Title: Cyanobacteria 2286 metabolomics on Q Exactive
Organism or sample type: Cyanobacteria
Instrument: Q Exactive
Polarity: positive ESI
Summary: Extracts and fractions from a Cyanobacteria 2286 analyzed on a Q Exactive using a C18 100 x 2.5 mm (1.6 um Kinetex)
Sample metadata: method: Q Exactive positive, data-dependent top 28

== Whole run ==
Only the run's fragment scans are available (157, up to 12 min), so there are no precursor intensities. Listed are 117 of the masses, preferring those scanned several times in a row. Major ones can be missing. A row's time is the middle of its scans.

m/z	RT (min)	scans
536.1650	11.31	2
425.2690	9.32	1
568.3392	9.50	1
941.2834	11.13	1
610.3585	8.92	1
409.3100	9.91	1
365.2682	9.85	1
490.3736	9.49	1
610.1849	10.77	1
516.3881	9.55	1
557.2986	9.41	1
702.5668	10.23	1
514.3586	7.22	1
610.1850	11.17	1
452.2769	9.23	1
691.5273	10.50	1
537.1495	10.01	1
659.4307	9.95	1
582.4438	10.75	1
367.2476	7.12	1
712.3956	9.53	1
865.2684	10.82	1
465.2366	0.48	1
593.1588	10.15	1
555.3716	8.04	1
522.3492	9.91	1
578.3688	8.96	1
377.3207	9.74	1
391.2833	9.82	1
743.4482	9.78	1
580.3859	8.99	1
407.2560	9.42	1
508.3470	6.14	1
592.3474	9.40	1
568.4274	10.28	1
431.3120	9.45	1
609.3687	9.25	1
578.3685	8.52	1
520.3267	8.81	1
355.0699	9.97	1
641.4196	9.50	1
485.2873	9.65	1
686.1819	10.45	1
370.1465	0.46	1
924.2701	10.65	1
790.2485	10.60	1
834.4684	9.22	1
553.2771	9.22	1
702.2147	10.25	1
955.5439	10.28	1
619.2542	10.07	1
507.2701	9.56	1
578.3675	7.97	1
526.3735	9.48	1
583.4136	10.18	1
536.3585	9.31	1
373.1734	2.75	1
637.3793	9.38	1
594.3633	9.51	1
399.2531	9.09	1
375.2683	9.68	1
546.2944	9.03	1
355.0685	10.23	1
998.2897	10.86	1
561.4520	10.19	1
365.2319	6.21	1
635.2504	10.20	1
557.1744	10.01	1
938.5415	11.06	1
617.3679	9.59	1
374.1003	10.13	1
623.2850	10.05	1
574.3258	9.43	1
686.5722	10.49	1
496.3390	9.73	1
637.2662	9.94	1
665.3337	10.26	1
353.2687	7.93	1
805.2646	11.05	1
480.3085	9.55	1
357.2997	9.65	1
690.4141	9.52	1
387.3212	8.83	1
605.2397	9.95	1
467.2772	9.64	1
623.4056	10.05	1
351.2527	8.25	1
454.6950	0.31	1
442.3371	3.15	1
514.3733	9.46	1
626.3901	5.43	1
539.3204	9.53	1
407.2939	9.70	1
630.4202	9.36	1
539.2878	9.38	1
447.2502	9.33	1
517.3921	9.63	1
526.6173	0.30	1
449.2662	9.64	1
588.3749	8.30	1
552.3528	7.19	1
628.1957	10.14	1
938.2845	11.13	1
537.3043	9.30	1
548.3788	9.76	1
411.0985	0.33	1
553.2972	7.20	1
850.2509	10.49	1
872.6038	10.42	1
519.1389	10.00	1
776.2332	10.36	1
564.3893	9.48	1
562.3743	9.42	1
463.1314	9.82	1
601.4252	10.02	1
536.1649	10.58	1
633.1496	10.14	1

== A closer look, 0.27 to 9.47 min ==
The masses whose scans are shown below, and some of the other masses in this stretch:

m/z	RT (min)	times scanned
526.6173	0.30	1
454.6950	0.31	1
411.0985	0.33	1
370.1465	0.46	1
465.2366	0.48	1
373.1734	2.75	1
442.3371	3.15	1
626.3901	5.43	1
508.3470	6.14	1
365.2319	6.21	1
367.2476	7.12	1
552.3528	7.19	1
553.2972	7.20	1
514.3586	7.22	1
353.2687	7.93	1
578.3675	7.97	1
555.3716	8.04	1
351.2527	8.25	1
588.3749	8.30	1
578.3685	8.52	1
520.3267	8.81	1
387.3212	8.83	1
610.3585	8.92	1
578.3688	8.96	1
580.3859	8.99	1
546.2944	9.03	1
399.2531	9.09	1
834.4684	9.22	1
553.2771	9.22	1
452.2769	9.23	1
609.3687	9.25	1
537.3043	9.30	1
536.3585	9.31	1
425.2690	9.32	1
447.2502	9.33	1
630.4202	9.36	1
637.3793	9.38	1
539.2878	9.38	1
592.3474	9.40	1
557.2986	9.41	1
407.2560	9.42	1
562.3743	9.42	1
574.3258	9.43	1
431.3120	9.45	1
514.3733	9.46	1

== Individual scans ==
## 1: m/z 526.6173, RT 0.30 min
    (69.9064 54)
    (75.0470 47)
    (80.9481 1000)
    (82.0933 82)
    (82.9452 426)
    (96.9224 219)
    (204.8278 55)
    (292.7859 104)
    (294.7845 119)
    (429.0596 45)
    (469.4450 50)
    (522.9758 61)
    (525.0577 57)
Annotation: Likely inorganic or metal-containing ion.

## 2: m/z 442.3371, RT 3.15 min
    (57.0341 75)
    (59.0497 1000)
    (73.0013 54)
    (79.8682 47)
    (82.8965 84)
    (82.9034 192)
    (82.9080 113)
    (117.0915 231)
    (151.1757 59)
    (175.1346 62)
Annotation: Small ions: 117.0915 C6H13O2+, 59.0497 C3H7O+, 57.0341 C3H5O+.

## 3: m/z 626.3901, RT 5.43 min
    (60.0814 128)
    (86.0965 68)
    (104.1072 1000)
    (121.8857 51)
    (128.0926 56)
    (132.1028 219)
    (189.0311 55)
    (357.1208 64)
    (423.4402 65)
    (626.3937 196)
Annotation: Small ions: 132.1028 C6H14NO2+, 104.1072 C5H14NO+, 86.0965 C5H12N+, 60.0814 C3H10N+. Possible markers: 104.1072 (choline).

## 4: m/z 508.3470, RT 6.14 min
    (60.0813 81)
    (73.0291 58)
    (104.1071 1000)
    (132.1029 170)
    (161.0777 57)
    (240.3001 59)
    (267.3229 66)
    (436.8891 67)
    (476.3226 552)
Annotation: Candidate ion formulas, none certain: C25H50NO9+ 0.30. Losses from the precursor: CH4O to 476.3226. Small ions: 132.1029 C6H14NO2+, 104.1071 C5H14NO+, 73.0291 C3H5O2+, 60.0813 C3H10N+. Possible markers: 104.1071 (choline).

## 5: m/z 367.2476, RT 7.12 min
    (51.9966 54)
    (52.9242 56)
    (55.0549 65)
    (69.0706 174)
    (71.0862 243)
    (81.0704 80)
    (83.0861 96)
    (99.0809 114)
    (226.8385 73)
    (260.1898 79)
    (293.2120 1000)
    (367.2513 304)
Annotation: Candidate ion formulas, none certain: C21H35O5+ 0.81. Under C21H35O5+: assigned ions: 293.2120 C18H29O3+, 99.0809 C6H11O+, 83.0861 C6H11+, 81.0704 C6H9+, 71.0862 C5H11+, 69.0706 C5H9+, 55.0549 C4H7+.

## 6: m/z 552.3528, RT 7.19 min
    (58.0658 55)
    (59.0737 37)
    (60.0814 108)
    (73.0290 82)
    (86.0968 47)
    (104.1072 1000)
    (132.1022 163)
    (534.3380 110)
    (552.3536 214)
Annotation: Small ions: 104.1072 C5H14NO+, 73.0290 C3H5O2+, 60.0814 C3H10N+, 58.0658 C3H8N+. Possible markers: 104.1072 (choline).

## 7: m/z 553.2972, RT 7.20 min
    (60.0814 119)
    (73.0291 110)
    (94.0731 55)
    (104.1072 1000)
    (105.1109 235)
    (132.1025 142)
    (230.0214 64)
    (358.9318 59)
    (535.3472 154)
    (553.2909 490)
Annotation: Small ions: 132.1025 C6H14NO2+, 104.1072 C5H14NO+, 73.0291 C3H5O2+, 60.0814 C3H10N+. Possible markers: 104.1072 (choline).

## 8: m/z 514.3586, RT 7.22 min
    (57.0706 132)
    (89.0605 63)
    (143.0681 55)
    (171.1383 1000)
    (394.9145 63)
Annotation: [M+NH4]+ of C24H48O10; best candidate, uncertain: CCCCCCCC(=O)OCCOCCOCCOCCOCCOCCOCCOCCO.
Peak formulas, by exact mass:
  m/z 57.0706 C4H9+
  m/z 89.0605 C4H9O2+
  m/z 171.1383 C10H19O2+
Candidates for C24H48O10 [M+NH4]+, with the chance of each:
  69% CCCCCCCC(=O)OCCOCCOCCOCCOCCOCCOCCOCCO
  31% something else

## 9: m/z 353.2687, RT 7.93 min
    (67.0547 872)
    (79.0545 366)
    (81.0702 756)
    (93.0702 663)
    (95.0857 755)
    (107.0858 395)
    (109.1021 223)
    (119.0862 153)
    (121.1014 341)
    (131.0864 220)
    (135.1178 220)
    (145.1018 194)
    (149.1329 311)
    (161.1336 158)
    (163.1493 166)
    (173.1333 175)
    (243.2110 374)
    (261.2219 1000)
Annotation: Tentatively the lipid MG 18:3 (C21H36O4, [M+H]+).
Peak formulas, by exact mass:
  m/z 67.0547 C5H7+
  m/z 79.0545 C6H7+
  m/z 81.0702 C6H9+
  m/z 93.0702 C7H9+
  m/z 95.0857 C7H11+
  m/z 107.0858 C8H11+
  m/z 109.1021 C8H13+
  m/z 119.0862 C9H11+
  m/z 121.1014 C9H13+
  m/z 131.0864 C10H11+
  m/z 135.1178 C10H15+
  m/z 145.1018 C11H13+
  m/z 149.1329 C11H17+
  m/z 161.1336 C12H17+
  m/z 163.1493 C12H19+
  m/z 173.1333 C13H17+
  m/z 243.2110 C18H27+
  m/z 261.2219 C18H29O+ loss of C3H8O3

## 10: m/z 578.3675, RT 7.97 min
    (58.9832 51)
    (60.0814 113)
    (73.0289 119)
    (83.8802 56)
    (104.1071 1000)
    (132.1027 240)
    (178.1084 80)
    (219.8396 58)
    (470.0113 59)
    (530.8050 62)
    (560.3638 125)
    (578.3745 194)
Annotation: Ion formula probably C32H52NO8+.
Peak formulas, by exact mass:
  m/z 60.0814 C3H10N+
  m/z 73.0289 C3H5O2+
  m/z 104.1071 C5H14NO+
  m/z 132.1027 C6H14NO2+
  m/z 178.1084 C7H16NO4+
  m/z 578.3745 C32H52NO8+ precursor

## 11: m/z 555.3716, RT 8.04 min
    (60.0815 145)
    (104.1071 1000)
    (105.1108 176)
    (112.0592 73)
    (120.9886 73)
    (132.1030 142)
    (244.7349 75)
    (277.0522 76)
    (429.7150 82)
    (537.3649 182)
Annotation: Candidate ion formulas, none certain: C34H52ClN2O2+ 0.27. Small ions: 132.1030 C6H14NO2+, 104.1071 C5H14NO+, 60.0815 C3H10N+. Possible markers: 104.1071 (choline).

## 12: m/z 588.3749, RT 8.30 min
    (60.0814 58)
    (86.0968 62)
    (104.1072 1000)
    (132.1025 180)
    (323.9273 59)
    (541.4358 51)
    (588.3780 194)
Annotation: Candidate ion formulas, none certain: C30H54NO10+ 0.44. Small ions: 132.1025 C6H14NO2+, 104.1072 C5H14NO+, 86.0968 C5H12N+, 60.0814 C3H10N+. Possible markers: 104.1072 (choline).

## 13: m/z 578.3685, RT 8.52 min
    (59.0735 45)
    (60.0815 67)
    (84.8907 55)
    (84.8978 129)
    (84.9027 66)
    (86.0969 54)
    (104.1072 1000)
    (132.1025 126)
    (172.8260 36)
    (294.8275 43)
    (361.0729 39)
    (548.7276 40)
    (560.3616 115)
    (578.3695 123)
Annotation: Ion formula probably C32H52NO8+.
Peak formulas, by exact mass:
  m/z 60.0815 C3H10N+
  m/z 86.0969 C5H12N+
  m/z 104.1072 C5H14NO+
  m/z 132.1025 C6H14NO2+
  m/z 560.3616 C32H50NO7+ loss of H2O
  m/z 578.3695 C32H52NO8+ precursor

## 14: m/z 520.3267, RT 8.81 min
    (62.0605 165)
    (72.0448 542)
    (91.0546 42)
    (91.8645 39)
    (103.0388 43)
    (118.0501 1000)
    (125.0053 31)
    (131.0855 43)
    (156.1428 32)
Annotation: Candidate ion formulas, none certain: C29H46NO7+ 0.63. Under C29H46NO7+: peaks explained: 131.0855 C10H11+, 118.0501 C4H8NO3+, 103.0388 C4H7O3+, 91.0546 C7H7+, 72.0448 C3H6NO+, 62.0605 C2H8NO+.

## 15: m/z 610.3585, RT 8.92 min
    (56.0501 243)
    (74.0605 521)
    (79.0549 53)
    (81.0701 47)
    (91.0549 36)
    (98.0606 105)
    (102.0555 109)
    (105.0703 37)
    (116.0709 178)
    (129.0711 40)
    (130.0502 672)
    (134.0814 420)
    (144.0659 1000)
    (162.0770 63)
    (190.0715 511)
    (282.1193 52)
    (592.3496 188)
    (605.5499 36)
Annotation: Candidate ion formulas, none certain: C32H52NO10+ 0.76; C30H53NNaO10+ 0.09. Under C32H52NO10+: fragment formulas: 592.3496 C32H50NO9+, 282.1193 C10H20NO8+, 190.0715 C7H12NO5+, 162.0770 C6H12NO4+, 144.0659 C6H10NO3+, 134.0814 C5H12NO3+, 130.0502 C5H8NO3+, 129.0711 C10H9+, 116.0709 C5H10NO2+, 102.0555 C4H8NO2+, 98.0606 C5H8NO+, 81.0701 C6H9+, 79.0549 C6H7+, 74.0605 C3H8NO+, 56.0501 C3H6N+. Losses from the precursor: H2O to 592.3496.

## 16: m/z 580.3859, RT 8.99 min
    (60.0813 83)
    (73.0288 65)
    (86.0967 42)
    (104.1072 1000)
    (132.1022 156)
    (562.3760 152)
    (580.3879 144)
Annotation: Candidate ion formulas, none certain: C32H54NO8+ 0.89. The first would be C32H53NO8 as [M+H]+. Under C32H54NO8+: fragments: 562.3760 C32H52NO7+, 132.1022 C6H14NO2+, 104.1072 C5H14NO+, 86.0967 C5H12N+, 73.0288 C3H5O2+, 60.0813 C3H10N+. Losses from the precursor: H2O to 562.3760.

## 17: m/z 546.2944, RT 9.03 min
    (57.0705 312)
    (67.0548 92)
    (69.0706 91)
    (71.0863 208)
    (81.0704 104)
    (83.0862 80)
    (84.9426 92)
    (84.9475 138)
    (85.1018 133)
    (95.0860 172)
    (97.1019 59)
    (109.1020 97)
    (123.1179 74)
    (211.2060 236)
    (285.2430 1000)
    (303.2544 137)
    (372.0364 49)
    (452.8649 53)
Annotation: Likely formula C23H44O11S ([M+NH4]+, ion C23H48NO11S+). Class: Glycerolipids.
Peak formulas, by exact mass:
  m/z 57.0705 C4H9+
  m/z 67.0548 C5H7+
  m/z 69.0706 C5H9+
  m/z 71.0863 C5H11+
  m/z 81.0704 C6H9+
  m/z 83.0862 C6H11+
  m/z 85.1018 C6H13+
  m/z 95.0860 C7H11+
  m/z 97.1019 C7H13+
  m/z 109.1020 C8H13+
  m/z 123.1179 C9H15+
  m/z 211.2060 C14H27O+
  m/z 285.2430 C17H33O3+
  m/z 303.2544 C17H35O4+

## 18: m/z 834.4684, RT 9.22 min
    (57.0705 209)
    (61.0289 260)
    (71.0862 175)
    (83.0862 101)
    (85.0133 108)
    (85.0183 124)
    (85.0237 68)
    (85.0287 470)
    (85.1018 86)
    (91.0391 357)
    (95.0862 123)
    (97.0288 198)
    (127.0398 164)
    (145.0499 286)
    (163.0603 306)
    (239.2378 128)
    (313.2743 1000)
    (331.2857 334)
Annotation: Likely formula C37H68O19 ([M+NH4]+, ion C37H72NO19+).
Peak formulas, by exact mass:
  m/z 57.0705 C4H9+
  m/z 61.0289 C2H5O2+
  m/z 71.0862 C5H11+
  m/z 83.0862 C6H11+
  m/z 85.0287 C4H5O2+
  m/z 85.1018 C6H13+
  m/z 91.0391 C3H7O3+
  m/z 95.0862 C7H11+
  m/z 97.0288 C5H5O2+
  m/z 127.0398 C6H7O3+
  m/z 145.0499 C6H9O4+
  m/z 163.0603 C6H11O5+
  m/z 239.2378 C16H31O+
  m/z 313.2743 C19H37O3+
  m/z 331.2857 C19H39O4+

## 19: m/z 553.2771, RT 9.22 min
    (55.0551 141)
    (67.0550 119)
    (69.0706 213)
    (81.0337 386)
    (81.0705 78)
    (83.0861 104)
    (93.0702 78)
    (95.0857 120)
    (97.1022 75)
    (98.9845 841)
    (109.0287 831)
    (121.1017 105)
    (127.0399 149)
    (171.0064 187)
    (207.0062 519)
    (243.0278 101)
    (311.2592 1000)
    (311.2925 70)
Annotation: Candidate ion formulas, none certain: C25H46O11P+ 0.19. Small ions: 127.0399 C6H7O3+, 121.1017 C9H13+, 97.1022 C7H13+, 95.0857 C7H11+, 93.0702 C7H9+, 83.0861 C6H11+, 81.0705 C6H9+, 69.0706 C5H9+, 67.0550 C5H7+, 55.0551 C4H7+.

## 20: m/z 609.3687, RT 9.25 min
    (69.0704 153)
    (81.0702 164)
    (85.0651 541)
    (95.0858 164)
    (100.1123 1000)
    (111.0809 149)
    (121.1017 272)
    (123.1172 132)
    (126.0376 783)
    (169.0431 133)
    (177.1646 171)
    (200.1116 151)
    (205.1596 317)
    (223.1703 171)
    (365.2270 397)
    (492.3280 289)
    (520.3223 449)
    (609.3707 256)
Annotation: Small ions: 123.1172 C9H15+, 121.1017 C9H13+, 111.0809 C7H11O+, 100.1123 C6H14N+, 95.0858 C7H11+, 81.0702 C6H9+, 69.0704 C5H9+.

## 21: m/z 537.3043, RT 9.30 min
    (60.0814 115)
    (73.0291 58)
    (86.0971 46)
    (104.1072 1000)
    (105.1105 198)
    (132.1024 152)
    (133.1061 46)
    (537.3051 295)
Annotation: Small ions: 132.1024 C6H14NO2+, 104.1072 C5H14NO+, 73.0291 C3H5O2+, 60.0814 C3H10N+. Possible markers: 104.1072 (choline).

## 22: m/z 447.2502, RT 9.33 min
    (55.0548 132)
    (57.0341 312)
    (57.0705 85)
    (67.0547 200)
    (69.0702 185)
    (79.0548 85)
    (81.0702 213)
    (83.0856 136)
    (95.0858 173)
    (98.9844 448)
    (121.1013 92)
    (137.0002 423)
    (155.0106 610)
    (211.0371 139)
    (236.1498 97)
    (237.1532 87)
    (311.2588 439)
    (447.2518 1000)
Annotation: Likely formula C27H36O4 ([M+Na]+, ion C27H36NaO4+). This ion alone may not settle the call.
Peak formulas, by exact mass:
  m/z 55.0548 C4H7+
  m/z 57.0341 C3H5O+
  m/z 57.0705 C4H9+
  m/z 67.0547 C5H7+
  m/z 69.0702 C5H9+
  m/z 79.0548 C6H7+
  m/z 81.0702 C6H9+
  m/z 83.0856 C6H11+
  m/z 95.0858 C7H11+
  m/z 121.1013 C9H13+
  m/z 211.0371 C11H8NaO3+
  m/z 447.2518 C27H36NaO4+ precursor

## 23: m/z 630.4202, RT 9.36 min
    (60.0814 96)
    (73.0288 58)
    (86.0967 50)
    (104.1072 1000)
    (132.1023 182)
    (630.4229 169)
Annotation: Candidate ion formulas, none certain: C33H60NO10+ 0.37. Small ions: 104.1072 C5H14NO+, 86.0967 C5H12N+, 73.0288 C3H5O2+, 60.0814 C3H10N+. Possible markers: 104.1072 (choline).

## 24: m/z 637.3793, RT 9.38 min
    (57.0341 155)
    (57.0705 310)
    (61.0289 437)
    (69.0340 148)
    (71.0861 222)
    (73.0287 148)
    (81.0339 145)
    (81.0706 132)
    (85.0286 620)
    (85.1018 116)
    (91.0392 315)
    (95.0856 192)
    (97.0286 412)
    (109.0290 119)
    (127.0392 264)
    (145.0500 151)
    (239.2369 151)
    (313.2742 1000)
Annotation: Ion formula probably C31H57O13+.
Peak formulas, by exact mass:
  m/z 57.0341 C3H5O+
  m/z 57.0705 C4H9+
  m/z 61.0289 C2H5O2+
  m/z 69.0340 C4H5O+
  m/z 71.0861 C5H11+
  m/z 73.0287 C3H5O2+
  m/z 81.0339 C5H5O+
  m/z 81.0706 C6H9+
  m/z 85.0286 C4H5O2+
  m/z 85.1018 C6H13+
  m/z 91.0392 C3H7O3+
  m/z 95.0856 C7H11+
  m/z 97.0286 C5H5O2+
  m/z 109.0290 C6H5O2+
  m/z 127.0392 C6H7O3+
  m/z 145.0500 C6H9O4+
  m/z 239.2369 C16H31O+
  m/z 313.2742 C19H37O3+

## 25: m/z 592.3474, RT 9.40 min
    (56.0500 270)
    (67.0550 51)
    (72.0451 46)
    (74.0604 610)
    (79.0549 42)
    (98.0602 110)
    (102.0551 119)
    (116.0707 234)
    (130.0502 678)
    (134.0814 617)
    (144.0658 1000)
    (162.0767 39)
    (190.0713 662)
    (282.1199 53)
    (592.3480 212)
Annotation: Candidate ion formulas, none certain: C32H50NO9+ 0.35. Small ions: 144.0658 C6H10NO3+, 134.0814 C5H12NO3+, 130.0502 C5H8NO3+, 116.0707 C5H10NO2+, 102.0551 C4H8NO2+, 74.0604 C3H8NO+, 67.0550 C5H7+, 56.0500 C3H6N+.

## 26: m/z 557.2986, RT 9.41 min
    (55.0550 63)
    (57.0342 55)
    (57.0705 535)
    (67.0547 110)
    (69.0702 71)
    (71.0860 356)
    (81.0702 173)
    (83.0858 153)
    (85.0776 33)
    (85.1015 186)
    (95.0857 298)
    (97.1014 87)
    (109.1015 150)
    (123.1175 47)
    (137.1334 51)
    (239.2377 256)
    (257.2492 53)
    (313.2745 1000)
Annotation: Likely the lipid SQMG 16:0 (C25H48O11S, [M+H]+).
Peak formulas, by exact mass:
  m/z 55.0550 C4H7+
  m/z 57.0342 C3H5O+
  m/z 57.0705 C4H9+
  m/z 67.0547 C5H7+
  m/z 69.0702 C5H9+
  m/z 71.0860 C5H11+
  m/z 81.0702 C6H9+
  m/z 83.0858 C6H11+
  m/z 85.1015 C6H13+
  m/z 95.0857 C7H11+
  m/z 97.1014 C7H13+
  m/z 109.1015 C8H13+
  m/z 123.1175 C9H15+
  m/z 137.1334 C10H17+
  m/z 239.2377 C16H31O+
  m/z 257.2492 C16H33O2+
  m/z 313.2745 C19H37O3+

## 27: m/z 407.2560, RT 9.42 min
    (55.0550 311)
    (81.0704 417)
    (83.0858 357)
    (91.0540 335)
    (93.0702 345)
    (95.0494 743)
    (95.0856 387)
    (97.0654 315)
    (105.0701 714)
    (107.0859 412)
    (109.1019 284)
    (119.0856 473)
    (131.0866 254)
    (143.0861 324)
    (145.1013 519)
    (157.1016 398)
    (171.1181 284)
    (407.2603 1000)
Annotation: Candidate ion formulas, none certain: C20H40O6P+ 0.52; C27H35O3+ 0.26; C22H35N2O5+ 0.09. The first would be C20H39O6P as [M+H]+. Under C20H40O6P+: fragments: 171.1181 C13H15+, 157.1016 C12H13+, 145.1013 C11H13+, 143.0861 C11H11+, 131.0866 C10H11+, 119.0856 C9H11+, 109.1019 C8H13+, 107.0859 C8H11+, 105.0701 C8H9+, 97.0654 C6H9O+, 95.0856 C7H11+, 95.0494 C6H7O+, 93.0702 C7H9+, 91.0540 C7H7+, 83.0858 C6H11+, 81.0704 C6H9+, 55.0550 C4H7+.

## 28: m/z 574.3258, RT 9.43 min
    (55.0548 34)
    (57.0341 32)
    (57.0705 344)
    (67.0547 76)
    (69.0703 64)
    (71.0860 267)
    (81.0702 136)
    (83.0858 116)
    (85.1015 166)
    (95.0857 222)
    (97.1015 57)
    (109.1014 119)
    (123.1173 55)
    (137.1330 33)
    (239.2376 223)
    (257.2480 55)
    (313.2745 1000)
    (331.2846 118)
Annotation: Appears at about the same time as scan 26, and together they fit one molecule, C25H48O11S, as [M+H]+ there and [M+NH4]+ here. Tentatively the lipid SQMG 16:0 (C25H48O11S, [M+NH4]+).
Peak formulas, by exact mass:
  m/z 57.0705 C4H9+
  m/z 67.0547 C5H7+
  m/z 69.0703 C5H9+
  m/z 71.0860 C5H11+
  m/z 81.0702 C6H9+
  m/z 83.0858 C6H11+
  m/z 85.1015 C6H13+
  m/z 95.0857 C7H11+
  m/z 97.1015 C7H13+
  m/z 109.1014 C8H13+
  m/z 123.1173 C9H15+
  m/z 239.2376 C16H31O+
  m/z 257.2480 C16H33O2+
  m/z 313.2745 C19H37O3+
  m/z 331.2846 C19H39O4+

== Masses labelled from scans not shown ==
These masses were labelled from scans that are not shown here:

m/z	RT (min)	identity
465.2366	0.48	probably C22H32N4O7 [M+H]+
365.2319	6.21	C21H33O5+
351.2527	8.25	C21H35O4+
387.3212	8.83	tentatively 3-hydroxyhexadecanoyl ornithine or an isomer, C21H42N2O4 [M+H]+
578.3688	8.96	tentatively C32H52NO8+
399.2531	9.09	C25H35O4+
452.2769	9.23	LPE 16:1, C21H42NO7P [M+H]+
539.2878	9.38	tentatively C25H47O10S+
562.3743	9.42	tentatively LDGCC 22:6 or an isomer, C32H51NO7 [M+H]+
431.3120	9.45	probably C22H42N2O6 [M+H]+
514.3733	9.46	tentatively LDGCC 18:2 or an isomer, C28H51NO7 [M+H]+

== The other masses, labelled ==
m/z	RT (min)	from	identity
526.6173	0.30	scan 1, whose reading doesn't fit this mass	unknown
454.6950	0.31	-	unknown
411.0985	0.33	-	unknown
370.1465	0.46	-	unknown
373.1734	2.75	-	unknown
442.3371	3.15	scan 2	unknown
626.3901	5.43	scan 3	unknown
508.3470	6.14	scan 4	unknown
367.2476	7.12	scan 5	unknown
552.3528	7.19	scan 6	unknown
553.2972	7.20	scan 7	unknown
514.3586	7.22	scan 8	tentatively CCCCCCCC(=O)OCCOCCOCCOCCOCCOCCOCCOCCO, C24H48O10 [M+NH4]+, usually a lab contaminant
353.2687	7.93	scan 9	tentatively MG 18:3, C21H36O4 [M+H]+
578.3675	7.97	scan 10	tentatively C32H52NO8+
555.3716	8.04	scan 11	unknown
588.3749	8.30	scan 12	unknown
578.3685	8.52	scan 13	tentatively C32H52NO8+
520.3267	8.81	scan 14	unknown
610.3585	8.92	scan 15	unknown
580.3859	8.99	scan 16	unknown
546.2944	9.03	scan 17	probably C23H44O11S [M+NH4]+
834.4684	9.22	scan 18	probably C37H68O19 [M+NH4]+
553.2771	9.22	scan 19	unknown
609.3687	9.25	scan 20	unknown
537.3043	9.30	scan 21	unknown
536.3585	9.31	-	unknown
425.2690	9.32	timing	probably [M+H]+ of the molecule that gives 447.2502 (C27H36O4)
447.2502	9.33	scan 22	probably C27H36O4 [M+Na]+
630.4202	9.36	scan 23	unknown
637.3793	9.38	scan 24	tentatively C31H57O13+
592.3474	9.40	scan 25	unknown
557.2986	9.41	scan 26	likely SQMG 16:0, C25H48O11S [M+H]+
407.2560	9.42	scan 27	unknown
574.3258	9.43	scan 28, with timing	probably [M+NH4]+ of the molecule that gives 557.2986 (likely SQMG 16:0)

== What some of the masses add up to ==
- At 9.33 min, 2 masses probably come from one molecule, C27H36O4: 447.2502 [M+Na]+ and 425.2690 [M+H]+.
- At 9.41 min, 2 masses probably come from one molecule, likely SQMG 16:0 (C25H48O11S): 557.2986 [M+H]+ and 574.3258 [M+NH4]+.